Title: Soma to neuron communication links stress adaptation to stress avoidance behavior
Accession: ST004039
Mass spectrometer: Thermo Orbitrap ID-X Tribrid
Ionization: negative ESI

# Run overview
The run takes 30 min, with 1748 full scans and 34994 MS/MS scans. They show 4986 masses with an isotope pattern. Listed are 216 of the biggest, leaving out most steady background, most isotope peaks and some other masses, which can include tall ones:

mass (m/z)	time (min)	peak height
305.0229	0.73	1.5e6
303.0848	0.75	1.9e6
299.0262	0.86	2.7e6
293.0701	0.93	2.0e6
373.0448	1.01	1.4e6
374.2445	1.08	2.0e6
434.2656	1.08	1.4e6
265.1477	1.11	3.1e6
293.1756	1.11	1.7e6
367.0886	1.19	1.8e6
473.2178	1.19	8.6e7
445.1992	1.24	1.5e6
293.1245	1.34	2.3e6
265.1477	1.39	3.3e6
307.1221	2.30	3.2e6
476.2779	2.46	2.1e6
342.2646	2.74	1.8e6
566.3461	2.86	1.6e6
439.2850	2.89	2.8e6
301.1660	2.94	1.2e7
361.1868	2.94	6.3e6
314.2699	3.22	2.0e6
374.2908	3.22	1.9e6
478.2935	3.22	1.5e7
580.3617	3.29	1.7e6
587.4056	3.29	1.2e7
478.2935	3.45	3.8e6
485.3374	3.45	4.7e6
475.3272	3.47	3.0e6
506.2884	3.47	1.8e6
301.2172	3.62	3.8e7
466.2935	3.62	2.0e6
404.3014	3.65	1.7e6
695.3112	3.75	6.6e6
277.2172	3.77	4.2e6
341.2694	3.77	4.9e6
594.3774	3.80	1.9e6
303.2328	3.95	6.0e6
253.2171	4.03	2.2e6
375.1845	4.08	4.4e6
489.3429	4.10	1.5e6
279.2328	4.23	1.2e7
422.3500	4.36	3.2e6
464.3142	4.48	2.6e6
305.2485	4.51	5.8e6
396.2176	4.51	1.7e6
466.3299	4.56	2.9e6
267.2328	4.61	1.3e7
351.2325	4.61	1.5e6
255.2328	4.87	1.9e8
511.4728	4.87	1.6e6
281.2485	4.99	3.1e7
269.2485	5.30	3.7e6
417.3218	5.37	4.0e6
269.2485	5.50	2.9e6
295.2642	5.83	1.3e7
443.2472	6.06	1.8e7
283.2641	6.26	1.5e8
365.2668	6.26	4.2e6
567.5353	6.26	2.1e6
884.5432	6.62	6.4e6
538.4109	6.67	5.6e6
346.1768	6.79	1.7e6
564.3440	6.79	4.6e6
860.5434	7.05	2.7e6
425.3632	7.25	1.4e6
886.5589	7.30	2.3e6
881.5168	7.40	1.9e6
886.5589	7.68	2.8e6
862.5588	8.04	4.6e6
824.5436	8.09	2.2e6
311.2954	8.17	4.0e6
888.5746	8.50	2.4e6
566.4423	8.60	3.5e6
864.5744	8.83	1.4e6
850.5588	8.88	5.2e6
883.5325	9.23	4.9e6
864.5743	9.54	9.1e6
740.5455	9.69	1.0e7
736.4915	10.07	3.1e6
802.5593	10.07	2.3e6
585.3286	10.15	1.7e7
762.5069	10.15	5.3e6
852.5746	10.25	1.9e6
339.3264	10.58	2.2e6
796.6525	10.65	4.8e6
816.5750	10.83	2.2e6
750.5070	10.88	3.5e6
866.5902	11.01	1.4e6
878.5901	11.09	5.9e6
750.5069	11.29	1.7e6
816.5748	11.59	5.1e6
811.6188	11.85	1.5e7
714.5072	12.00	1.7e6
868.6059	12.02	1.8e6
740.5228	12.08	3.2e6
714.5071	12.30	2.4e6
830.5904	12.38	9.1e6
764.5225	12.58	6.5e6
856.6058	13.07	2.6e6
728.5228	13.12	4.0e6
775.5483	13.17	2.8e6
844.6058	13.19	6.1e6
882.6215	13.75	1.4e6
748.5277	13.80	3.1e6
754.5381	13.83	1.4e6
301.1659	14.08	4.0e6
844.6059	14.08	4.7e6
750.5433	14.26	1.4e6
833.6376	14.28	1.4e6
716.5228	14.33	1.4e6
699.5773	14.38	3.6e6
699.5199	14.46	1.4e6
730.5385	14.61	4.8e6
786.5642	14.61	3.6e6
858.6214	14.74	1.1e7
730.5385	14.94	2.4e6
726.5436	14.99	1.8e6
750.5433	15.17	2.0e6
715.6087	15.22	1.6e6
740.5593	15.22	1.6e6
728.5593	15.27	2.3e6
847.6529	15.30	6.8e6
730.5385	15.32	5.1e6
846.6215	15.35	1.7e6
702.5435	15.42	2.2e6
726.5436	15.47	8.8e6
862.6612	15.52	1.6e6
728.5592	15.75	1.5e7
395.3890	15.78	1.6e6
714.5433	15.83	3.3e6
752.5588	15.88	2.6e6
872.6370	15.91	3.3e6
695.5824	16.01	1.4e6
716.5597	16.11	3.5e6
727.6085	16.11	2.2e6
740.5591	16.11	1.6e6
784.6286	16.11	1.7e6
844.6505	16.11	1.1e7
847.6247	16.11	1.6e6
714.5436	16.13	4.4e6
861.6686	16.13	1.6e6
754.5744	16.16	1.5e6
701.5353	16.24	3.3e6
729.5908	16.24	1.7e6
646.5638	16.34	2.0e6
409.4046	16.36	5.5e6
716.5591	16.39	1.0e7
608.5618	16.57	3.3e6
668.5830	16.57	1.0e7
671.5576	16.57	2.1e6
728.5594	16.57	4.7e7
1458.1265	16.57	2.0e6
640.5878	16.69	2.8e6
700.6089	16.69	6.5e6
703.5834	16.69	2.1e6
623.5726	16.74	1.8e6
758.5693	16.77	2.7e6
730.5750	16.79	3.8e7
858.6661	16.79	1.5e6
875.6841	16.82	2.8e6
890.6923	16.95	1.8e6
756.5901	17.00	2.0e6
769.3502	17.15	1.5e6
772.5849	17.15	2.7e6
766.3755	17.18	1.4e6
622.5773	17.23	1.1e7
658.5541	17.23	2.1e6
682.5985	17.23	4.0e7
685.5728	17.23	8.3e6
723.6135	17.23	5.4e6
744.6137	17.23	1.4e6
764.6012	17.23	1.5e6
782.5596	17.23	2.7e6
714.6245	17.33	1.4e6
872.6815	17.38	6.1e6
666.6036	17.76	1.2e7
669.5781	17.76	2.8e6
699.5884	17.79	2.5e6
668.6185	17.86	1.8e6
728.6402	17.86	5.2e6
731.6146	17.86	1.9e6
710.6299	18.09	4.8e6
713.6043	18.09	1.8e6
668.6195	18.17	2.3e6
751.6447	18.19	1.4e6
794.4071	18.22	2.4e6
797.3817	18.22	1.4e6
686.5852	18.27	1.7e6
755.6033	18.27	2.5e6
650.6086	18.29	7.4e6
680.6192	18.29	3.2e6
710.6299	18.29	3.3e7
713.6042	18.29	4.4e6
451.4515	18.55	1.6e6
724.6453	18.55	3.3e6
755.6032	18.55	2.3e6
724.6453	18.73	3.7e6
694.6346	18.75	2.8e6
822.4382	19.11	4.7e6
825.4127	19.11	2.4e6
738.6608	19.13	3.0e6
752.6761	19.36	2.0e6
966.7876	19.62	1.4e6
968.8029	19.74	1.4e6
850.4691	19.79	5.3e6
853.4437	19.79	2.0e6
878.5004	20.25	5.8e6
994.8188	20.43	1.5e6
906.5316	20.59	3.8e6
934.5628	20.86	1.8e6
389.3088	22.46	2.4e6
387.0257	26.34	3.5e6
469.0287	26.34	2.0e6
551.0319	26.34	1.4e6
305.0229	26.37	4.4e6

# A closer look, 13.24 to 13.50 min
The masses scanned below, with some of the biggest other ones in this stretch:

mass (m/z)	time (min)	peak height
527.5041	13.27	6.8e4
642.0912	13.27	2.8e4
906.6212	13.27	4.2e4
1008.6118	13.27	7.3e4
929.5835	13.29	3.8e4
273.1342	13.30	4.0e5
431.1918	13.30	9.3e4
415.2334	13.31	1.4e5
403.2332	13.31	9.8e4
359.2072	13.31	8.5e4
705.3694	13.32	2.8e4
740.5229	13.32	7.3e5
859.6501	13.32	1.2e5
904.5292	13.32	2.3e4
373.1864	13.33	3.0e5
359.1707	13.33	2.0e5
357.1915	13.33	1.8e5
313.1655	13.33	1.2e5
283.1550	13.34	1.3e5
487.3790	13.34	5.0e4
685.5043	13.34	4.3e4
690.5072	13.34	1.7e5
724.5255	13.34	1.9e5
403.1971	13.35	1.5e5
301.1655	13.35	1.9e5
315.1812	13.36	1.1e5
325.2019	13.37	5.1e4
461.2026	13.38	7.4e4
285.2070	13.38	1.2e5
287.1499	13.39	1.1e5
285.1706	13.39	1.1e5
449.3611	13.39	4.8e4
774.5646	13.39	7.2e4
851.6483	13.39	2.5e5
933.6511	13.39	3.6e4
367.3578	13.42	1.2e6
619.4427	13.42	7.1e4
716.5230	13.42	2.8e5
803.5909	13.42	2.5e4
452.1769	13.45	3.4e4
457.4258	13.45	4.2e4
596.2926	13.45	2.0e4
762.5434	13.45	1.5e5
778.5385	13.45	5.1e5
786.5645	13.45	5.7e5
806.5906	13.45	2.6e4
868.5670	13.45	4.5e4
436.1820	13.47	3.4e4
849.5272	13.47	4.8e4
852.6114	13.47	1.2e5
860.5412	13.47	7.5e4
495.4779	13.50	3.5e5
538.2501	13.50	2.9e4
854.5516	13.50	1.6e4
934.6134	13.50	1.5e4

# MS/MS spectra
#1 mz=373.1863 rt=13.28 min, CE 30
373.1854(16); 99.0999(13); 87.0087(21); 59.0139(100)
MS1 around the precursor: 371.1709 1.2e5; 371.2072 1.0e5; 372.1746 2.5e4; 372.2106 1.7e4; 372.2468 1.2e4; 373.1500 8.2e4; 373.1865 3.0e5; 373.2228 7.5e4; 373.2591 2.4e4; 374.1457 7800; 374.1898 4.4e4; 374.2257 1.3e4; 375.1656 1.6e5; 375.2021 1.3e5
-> Ion formula C18H29O8-; adduct and structure open. Estimated probability 0.92.
Peak formulas, by exact mass:
- m/z 373.1854 C18H29O8- (precursor)
- m/z 87.0087 C3H3O3-
- m/z 59.0139 C2H3O2-

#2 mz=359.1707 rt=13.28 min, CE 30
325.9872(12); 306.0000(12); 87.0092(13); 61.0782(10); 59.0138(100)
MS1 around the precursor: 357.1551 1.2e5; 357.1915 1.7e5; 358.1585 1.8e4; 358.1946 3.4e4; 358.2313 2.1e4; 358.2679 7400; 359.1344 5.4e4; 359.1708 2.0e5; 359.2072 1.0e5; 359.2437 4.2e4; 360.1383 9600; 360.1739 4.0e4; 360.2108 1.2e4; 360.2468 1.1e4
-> Ion formula C17H27O8-; adduct and structure open. Estimated probability 0.93.
Peak formulas, by exact mass:
- m/z 87.0092 C3H3O3-
- m/z 59.0138 C2H3O2-

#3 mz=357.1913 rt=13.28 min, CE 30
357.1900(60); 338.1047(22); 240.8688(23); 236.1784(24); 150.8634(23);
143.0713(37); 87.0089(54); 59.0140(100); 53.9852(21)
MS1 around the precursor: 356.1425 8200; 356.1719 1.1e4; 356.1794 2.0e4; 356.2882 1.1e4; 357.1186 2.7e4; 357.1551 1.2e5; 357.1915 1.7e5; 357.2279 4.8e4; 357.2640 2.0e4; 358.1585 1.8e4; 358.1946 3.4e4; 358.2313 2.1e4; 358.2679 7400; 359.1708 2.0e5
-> Ion formula C18H29O7-; adduct and structure open. Estimated probability 0.99.
Peak formulas, by exact mass:
- m/z 357.1900 C18H29O7- (precursor)
- m/z 236.1784 C15H24O2-•
- m/z 143.0713 C7H11O3-
- m/z 87.0089 C3H3O3-
- m/z 59.0140 C2H3O2-

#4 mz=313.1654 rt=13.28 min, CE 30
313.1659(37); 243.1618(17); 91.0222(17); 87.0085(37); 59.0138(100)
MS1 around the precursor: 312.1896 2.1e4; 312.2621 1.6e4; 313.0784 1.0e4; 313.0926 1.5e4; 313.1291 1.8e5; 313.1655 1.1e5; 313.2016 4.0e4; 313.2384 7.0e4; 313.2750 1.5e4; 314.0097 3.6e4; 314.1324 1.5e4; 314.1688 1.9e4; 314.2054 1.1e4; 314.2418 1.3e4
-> Ion formula C16H25O6-; adduct and structure open. Estimated probability 0.90.
Peak formulas, by exact mass:
- m/z 313.1659 C16H25O6- (precursor)
- m/z 87.0085 C3H3O3-
- m/z 59.0138 C2H3O2-

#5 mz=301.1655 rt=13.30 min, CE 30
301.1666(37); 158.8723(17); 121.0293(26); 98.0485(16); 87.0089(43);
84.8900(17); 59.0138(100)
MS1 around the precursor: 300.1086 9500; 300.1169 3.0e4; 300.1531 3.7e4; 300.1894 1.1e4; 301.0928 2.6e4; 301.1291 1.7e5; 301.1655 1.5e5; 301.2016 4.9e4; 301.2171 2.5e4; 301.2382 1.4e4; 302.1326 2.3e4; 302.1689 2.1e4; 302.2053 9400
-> Ion formula C15H25O6-; adduct and structure open. Estimated probability 0.99.
Peak formulas, by exact mass:
- m/z 301.1666 C15H25O6- (precursor)
- m/z 121.0293 C7H5O2-
- m/z 87.0089 C3H3O3-
- m/z 59.0138 C2H3O2-

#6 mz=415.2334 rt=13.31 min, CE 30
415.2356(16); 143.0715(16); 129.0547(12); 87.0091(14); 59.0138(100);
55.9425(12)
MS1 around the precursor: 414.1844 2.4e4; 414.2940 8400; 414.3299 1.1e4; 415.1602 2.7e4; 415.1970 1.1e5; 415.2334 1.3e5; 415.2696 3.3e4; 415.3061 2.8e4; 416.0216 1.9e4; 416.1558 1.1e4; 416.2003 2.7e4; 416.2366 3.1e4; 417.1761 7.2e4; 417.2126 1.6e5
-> Ion formula C21H35O8-; adduct and structure open. Estimated probability 0.95.
Peak formulas, by exact mass:
- m/z 415.2356 C21H35O8- (precursor)
- m/z 143.0715 C7H11O3-
- m/z 87.0091 C3H3O3-
- m/z 59.0138 C2H3O2-

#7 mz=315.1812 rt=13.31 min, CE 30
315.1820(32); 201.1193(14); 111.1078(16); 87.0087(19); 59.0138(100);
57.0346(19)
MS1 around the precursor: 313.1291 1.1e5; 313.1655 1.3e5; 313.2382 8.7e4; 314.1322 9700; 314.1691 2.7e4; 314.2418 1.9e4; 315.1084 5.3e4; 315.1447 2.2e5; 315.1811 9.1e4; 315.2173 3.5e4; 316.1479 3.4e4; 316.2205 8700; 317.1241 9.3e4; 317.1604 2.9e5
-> Ion formula C16H27O6-; adduct and structure open. Estimated probability 0.99.
Peak formulas, by exact mass:
- m/z 315.1820 C16H27O6- (precursor)
- m/z 87.0087 C3H3O3-
- m/z 59.0138 C2H3O2-
- m/z 57.0346 C3H5O-

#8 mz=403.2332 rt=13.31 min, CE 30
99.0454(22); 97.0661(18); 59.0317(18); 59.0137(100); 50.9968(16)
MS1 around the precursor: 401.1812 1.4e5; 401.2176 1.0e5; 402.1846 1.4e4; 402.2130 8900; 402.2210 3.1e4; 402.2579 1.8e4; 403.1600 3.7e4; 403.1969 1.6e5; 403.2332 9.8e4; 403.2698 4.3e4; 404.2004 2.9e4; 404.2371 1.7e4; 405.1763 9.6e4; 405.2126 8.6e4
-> Ion formula C20H35O8-; adduct and structure open. Estimated probability 0.98.
Peak formulas, by exact mass:
- m/z 99.0454 C5H7O2-
- m/z 97.0661 C6H9O-
- m/z 59.0137 C2H3O2-

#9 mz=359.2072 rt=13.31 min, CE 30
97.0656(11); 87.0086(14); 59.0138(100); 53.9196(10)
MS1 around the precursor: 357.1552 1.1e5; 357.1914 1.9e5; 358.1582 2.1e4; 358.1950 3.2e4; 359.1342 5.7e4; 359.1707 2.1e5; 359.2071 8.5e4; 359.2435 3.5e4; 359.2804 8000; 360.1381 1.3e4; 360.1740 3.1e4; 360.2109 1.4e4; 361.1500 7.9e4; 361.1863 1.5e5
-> Ion formula C18H31O7-; adduct and structure open. Estimated probability 0.98.
Peak formulas, by exact mass:
- m/z 97.0656 C6H9O-
- m/z 87.0086 C3H3O3-
- m/z 59.0138 C2H3O2-

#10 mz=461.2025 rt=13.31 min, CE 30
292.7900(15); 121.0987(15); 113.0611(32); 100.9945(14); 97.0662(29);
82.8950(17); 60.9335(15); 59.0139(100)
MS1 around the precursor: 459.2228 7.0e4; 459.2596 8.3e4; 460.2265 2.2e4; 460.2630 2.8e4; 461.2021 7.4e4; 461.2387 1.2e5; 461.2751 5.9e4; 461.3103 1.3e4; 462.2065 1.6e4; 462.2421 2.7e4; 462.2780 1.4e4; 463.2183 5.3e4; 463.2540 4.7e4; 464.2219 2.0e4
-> Ion formula C21H33O11-; adduct and structure open. Estimated probability 0.97.
Peak formulas, by exact mass:
- m/z 113.0611 C6H9O2-
- m/z 97.0662 C6H9O-
- m/z 59.0139 C2H3O2-

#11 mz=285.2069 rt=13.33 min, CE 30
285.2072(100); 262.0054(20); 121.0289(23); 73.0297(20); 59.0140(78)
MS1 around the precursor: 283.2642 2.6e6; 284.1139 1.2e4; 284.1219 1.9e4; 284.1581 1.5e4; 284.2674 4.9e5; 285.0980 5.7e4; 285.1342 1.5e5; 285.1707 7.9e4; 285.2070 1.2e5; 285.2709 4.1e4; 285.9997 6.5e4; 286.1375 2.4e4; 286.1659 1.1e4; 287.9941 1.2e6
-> Ion formula C16H29O4-; adduct and structure open. Estimated probability 0.98.
Peak formulas, by exact mass:
- m/z 285.2072 C16H29O4- (precursor)
- m/z 121.0289 C7H5O2-
- m/z 73.0297 C3H5O2-
- m/z 59.0140 C2H3O2-

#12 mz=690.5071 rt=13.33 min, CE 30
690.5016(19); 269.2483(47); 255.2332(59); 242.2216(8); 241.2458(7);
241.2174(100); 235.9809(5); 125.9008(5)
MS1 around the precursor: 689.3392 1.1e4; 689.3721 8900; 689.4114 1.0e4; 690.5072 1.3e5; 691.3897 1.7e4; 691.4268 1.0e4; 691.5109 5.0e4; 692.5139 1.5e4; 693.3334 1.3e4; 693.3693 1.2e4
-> Ion formula C37H73NO8P-; adduct and structure open. Estimated probability 1.00. Likely class: Glycerophospholipids.
Peak formulas, by exact mass:
- m/z 690.5016 C37H73NO8P- (precursor)
- m/z 269.2483 C17H33O2-
- m/z 255.2332 C16H31O2-
- m/z 241.2174 C15H29O2-

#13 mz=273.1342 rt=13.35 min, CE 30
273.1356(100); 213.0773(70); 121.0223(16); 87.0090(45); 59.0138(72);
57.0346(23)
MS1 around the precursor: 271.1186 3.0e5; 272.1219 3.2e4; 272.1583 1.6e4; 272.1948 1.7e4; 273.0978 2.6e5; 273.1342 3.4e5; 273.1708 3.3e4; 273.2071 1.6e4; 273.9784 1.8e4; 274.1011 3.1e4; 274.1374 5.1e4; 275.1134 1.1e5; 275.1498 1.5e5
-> Ion formula C13H21O6-; adduct and structure open. Estimated probability 1.00.
Peak formulas, by exact mass:
- m/z 273.1356 C13H21O6- (precursor)
- m/z 213.0773 C10H13O5-
- m/z 87.0090 C3H3O3-
- m/z 59.0138 C2H3O2-
- m/z 57.0346 C3H5O-

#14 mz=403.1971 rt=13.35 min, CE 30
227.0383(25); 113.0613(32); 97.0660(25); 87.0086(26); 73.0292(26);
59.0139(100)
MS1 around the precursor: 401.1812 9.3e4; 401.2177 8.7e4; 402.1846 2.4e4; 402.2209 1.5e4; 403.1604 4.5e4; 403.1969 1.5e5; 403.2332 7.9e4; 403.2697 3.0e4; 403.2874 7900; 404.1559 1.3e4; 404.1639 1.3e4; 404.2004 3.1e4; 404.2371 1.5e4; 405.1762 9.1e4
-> Ion formula C19H31O9-; adduct and structure open. Estimated probability 0.98.
Peak formulas, by exact mass:
- m/z 113.0613 C6H9O2-
- m/z 97.0660 C6H9O-
- m/z 87.0086 C3H3O3-
- m/z 73.0292 C3H5O2-
- m/z 59.0139 C2H3O2-

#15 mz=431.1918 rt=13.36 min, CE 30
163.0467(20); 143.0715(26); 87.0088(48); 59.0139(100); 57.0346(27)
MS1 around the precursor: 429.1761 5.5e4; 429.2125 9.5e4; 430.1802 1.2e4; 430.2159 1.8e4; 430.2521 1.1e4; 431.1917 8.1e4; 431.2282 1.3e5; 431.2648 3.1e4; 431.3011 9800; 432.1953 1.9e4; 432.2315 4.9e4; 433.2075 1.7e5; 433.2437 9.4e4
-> Ion formula C20H31O10-; adduct and structure open. Estimated probability 0.92.
Peak formulas, by exact mass:
- m/z 143.0715 C7H11O3-
- m/z 87.0088 C3H3O3-
- m/z 59.0139 C2H3O2-
- m/z 57.0346 C3H5O-

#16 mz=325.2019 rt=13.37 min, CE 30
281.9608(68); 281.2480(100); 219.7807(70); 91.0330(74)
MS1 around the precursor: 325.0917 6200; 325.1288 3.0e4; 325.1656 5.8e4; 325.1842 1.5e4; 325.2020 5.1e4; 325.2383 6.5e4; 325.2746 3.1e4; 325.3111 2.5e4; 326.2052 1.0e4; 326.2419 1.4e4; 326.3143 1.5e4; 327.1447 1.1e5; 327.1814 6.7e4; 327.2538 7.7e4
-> Tentative composition C18H29O5-. This ion alone may not settle the call. The spectrum may be mixed.

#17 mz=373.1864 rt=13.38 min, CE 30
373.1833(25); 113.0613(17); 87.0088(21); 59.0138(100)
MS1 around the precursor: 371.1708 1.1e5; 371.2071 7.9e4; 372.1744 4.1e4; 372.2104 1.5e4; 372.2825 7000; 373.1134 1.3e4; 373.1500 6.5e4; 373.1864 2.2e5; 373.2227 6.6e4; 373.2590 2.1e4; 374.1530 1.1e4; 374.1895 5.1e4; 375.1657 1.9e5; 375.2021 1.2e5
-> Ion formula C18H29O8-; adduct and structure open. Estimated probability 0.98.
Peak formulas, by exact mass:
- m/z 373.1833 C18H29O8- (precursor)
- m/z 113.0613 C6H9O2-
- m/z 87.0088 C3H3O3-
- m/z 59.0138 C2H3O2-

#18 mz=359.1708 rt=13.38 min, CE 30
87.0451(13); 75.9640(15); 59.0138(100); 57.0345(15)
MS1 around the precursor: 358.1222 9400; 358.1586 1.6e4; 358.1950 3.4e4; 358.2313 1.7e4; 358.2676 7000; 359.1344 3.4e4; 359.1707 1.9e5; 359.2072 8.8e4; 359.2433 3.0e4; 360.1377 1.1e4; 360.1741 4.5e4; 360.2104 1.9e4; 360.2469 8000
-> Ion formula C17H27O8-; adduct and structure open. Estimated probability 0.92.
Peak formulas, by exact mass:
- m/z 87.0451 C4H7O2-
- m/z 59.0138 C2H3O2-
- m/z 57.0345 C3H5O-

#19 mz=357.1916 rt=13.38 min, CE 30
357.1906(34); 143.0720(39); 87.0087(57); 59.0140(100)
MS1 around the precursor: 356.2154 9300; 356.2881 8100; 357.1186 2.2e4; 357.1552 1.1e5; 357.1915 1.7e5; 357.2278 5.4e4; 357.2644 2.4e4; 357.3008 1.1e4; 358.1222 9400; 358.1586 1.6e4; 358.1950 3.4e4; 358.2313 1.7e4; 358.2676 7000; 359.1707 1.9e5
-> Ion formula C18H29O7-; adduct and structure open. Estimated probability 0.99.
Peak formulas, by exact mass:
- m/z 357.1906 C18H29O7- (precursor)
- m/z 143.0720 C7H11O3-
- m/z 87.0087 C3H3O3-
- m/z 59.0140 C2H3O2-

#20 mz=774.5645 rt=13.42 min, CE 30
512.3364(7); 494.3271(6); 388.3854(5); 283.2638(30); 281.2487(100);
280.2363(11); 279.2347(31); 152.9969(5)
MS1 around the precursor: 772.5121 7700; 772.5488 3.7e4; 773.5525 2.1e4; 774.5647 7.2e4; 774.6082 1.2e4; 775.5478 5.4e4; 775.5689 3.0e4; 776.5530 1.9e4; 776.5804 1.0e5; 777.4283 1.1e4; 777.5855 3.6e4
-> C42H81NO9P-; most likely C41H80NO7P as [M+HCOO]-. No structure assigned. Estimated probability 0.75.
Peak formulas, by exact mass:
- m/z 512.3364 C24H51NO8P-
- m/z 283.2638 C18H35O2-
- m/z 281.2487 C18H33O2-

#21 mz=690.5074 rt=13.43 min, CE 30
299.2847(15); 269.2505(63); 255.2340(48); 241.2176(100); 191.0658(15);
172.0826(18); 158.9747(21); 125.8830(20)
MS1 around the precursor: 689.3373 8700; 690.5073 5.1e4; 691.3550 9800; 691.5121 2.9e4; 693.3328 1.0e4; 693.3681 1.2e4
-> Tentative composition C37H73NO8P-. This scan alone may not settle the call.

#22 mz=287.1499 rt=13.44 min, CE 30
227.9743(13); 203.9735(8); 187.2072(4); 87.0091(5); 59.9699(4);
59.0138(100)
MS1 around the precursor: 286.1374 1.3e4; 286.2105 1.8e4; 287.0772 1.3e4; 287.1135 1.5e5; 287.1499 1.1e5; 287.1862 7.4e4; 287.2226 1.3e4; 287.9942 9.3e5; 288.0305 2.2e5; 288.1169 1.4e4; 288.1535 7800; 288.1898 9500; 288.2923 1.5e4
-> Tentative composition C14H23O6-. Estimated probability 0.57. The spectrum may be mixed.
Peak formulas, by exact mass:
- m/z 87.0091 C3H3O3-
- m/z 59.0138 C2H3O2-

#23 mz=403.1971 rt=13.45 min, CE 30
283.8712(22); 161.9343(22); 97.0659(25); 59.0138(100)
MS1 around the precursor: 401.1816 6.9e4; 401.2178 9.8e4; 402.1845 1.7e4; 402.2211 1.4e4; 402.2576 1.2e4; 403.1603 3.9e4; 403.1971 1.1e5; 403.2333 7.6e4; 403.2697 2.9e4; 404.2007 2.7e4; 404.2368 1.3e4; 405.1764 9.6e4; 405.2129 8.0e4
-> Tentative composition C19H31O9-. Estimated probability 0.51. The spectrum may be mixed.
Peak formulas, by exact mass:
- m/z 97.0659 C6H9O-
- m/z 59.0138 C2H3O2-

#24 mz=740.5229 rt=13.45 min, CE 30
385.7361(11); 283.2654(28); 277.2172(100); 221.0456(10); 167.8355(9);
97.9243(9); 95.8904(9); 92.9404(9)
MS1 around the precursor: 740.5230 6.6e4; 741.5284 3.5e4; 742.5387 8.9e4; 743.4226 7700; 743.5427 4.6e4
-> Likely the lipid PE 36:3 (C41H76NO8P, [M-H]-). Estimated probability 0.75.
Peak formulas, by exact mass:
- m/z 277.2172 C18H29O2-
- m/z 221.0456 C11H9O5-

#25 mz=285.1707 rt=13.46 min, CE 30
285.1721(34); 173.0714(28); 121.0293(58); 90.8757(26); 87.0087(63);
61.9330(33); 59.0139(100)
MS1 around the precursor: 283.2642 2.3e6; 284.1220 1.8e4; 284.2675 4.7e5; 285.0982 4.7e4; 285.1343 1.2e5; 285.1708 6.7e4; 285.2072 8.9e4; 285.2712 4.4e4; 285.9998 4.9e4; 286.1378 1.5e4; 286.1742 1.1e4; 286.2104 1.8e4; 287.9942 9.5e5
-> Tentative composition C15H25O5-. Estimated probability 0.62. The spectrum may be mixed.
Peak formulas, by exact mass:
- m/z 285.1721 C15H25O5- (precursor)
- m/z 121.0293 C7H5O2-
- m/z 87.0087 C3H3O3-
- m/z 59.0139 C2H3O2-

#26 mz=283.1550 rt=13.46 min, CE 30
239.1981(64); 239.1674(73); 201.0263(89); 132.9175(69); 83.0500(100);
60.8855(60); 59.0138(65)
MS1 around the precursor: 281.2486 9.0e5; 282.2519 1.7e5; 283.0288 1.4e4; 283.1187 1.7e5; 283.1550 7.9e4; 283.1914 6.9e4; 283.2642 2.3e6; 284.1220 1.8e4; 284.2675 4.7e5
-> Ion formula C15H23O5-; adduct and structure open. This scan alone may not settle the call. The spectrum may be mixed.

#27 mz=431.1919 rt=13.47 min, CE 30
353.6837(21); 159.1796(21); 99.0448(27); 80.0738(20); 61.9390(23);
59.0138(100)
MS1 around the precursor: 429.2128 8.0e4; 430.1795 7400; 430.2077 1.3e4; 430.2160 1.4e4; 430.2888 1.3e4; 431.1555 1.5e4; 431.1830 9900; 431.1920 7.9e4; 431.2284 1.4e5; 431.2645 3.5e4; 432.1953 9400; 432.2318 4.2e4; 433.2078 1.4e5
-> Ion formula C20H31O10-; adduct and structure open. This scan alone may not settle the call. Estimated probability 0.93. The spectrum may be mixed.
Peak formulas, by exact mass:
- m/z 99.0448 C5H7O2-
- m/z 59.0138 C2H3O2-

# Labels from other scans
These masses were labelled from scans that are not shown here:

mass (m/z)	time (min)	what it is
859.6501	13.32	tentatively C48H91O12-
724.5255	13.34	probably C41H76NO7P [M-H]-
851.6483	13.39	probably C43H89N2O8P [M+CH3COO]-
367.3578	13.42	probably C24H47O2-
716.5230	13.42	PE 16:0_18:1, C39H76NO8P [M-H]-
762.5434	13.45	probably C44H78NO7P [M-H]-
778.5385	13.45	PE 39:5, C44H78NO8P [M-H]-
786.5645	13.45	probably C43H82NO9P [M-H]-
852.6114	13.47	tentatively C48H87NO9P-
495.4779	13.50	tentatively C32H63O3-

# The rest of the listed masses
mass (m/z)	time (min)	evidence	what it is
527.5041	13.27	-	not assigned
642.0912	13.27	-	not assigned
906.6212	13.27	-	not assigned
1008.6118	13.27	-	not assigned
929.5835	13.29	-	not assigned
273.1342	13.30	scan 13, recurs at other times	C13H21O6- (perhaps background, or a peak's tail)
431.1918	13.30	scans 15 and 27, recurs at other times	C20H31O10- (perhaps background, or a peak's tail)
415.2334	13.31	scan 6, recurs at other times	C21H35O8- (perhaps background, or a peak's tail)
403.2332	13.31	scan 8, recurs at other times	C20H35O8- (perhaps background, or a peak's tail)
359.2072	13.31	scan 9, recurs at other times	C18H31O7- (perhaps background, or a peak's tail)
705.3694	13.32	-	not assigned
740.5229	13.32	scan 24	likely PE 36:3, C41H76NO8P [M-H]-
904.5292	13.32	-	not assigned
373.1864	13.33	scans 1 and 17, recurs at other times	C18H29O8- (perhaps background, or a peak's tail)
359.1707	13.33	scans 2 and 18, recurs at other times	C17H27O8- (perhaps background, or a peak's tail)
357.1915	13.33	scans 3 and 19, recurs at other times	C18H29O7- (perhaps background, or a peak's tail)
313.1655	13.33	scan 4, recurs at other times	C16H25O6- (perhaps background, or a peak's tail)
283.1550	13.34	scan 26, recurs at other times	probably C15H23O5- (the spectrum may be mixed) (perhaps background, or a peak's tail)
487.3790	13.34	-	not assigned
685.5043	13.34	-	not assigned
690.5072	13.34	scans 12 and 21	C37H73NO8P-
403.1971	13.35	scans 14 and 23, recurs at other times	C19H31O9- (perhaps background, or a peak's tail)
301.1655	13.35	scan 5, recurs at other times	C15H25O6- (perhaps background, or a peak's tail)
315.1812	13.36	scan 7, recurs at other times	C16H27O6- (perhaps background, or a peak's tail)
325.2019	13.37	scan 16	tentatively C18H29O5- (the spectrum may be mixed)
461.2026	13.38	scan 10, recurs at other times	C21H33O11- (perhaps background, or a peak's tail)
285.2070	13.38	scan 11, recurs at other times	C16H29O4- (perhaps background, or a peak's tail)
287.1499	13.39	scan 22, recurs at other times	tentatively C14H23O6- (the spectrum may be mixed) (perhaps background, or a peak's tail)
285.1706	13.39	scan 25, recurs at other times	tentatively C15H25O5- (the spectrum may be mixed) (perhaps background, or a peak's tail)
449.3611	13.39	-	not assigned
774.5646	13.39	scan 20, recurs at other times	probably C41H80NO7P [M+HCOO]- (perhaps background, or a peak's tail)
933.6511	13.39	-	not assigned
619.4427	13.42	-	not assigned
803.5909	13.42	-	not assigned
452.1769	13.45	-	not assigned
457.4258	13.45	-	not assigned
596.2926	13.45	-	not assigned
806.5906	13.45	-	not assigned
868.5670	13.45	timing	probably [M-H+CH3COONa]- of the molecule that gives 786.5645 (C43H82NO9P)
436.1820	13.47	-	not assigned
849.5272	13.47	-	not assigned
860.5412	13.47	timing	probably [M-H+CH3COONa]- of the molecule that gives 778.5385 (PE 39:5)
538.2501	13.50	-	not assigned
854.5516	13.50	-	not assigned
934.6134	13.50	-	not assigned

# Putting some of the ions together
- At 13.45 min, 2 masses probably come from one molecule, PE 39:5 (C44H78NO8P): 778.5385 [M-H]- and 860.5412 [M-H+CH3COONa]-.
- At 13.45 min, 2 masses probably come from one molecule, C43H82NO9P: 786.5645 [M-H]- and 868.5670 [M-H+CH3COONa]-.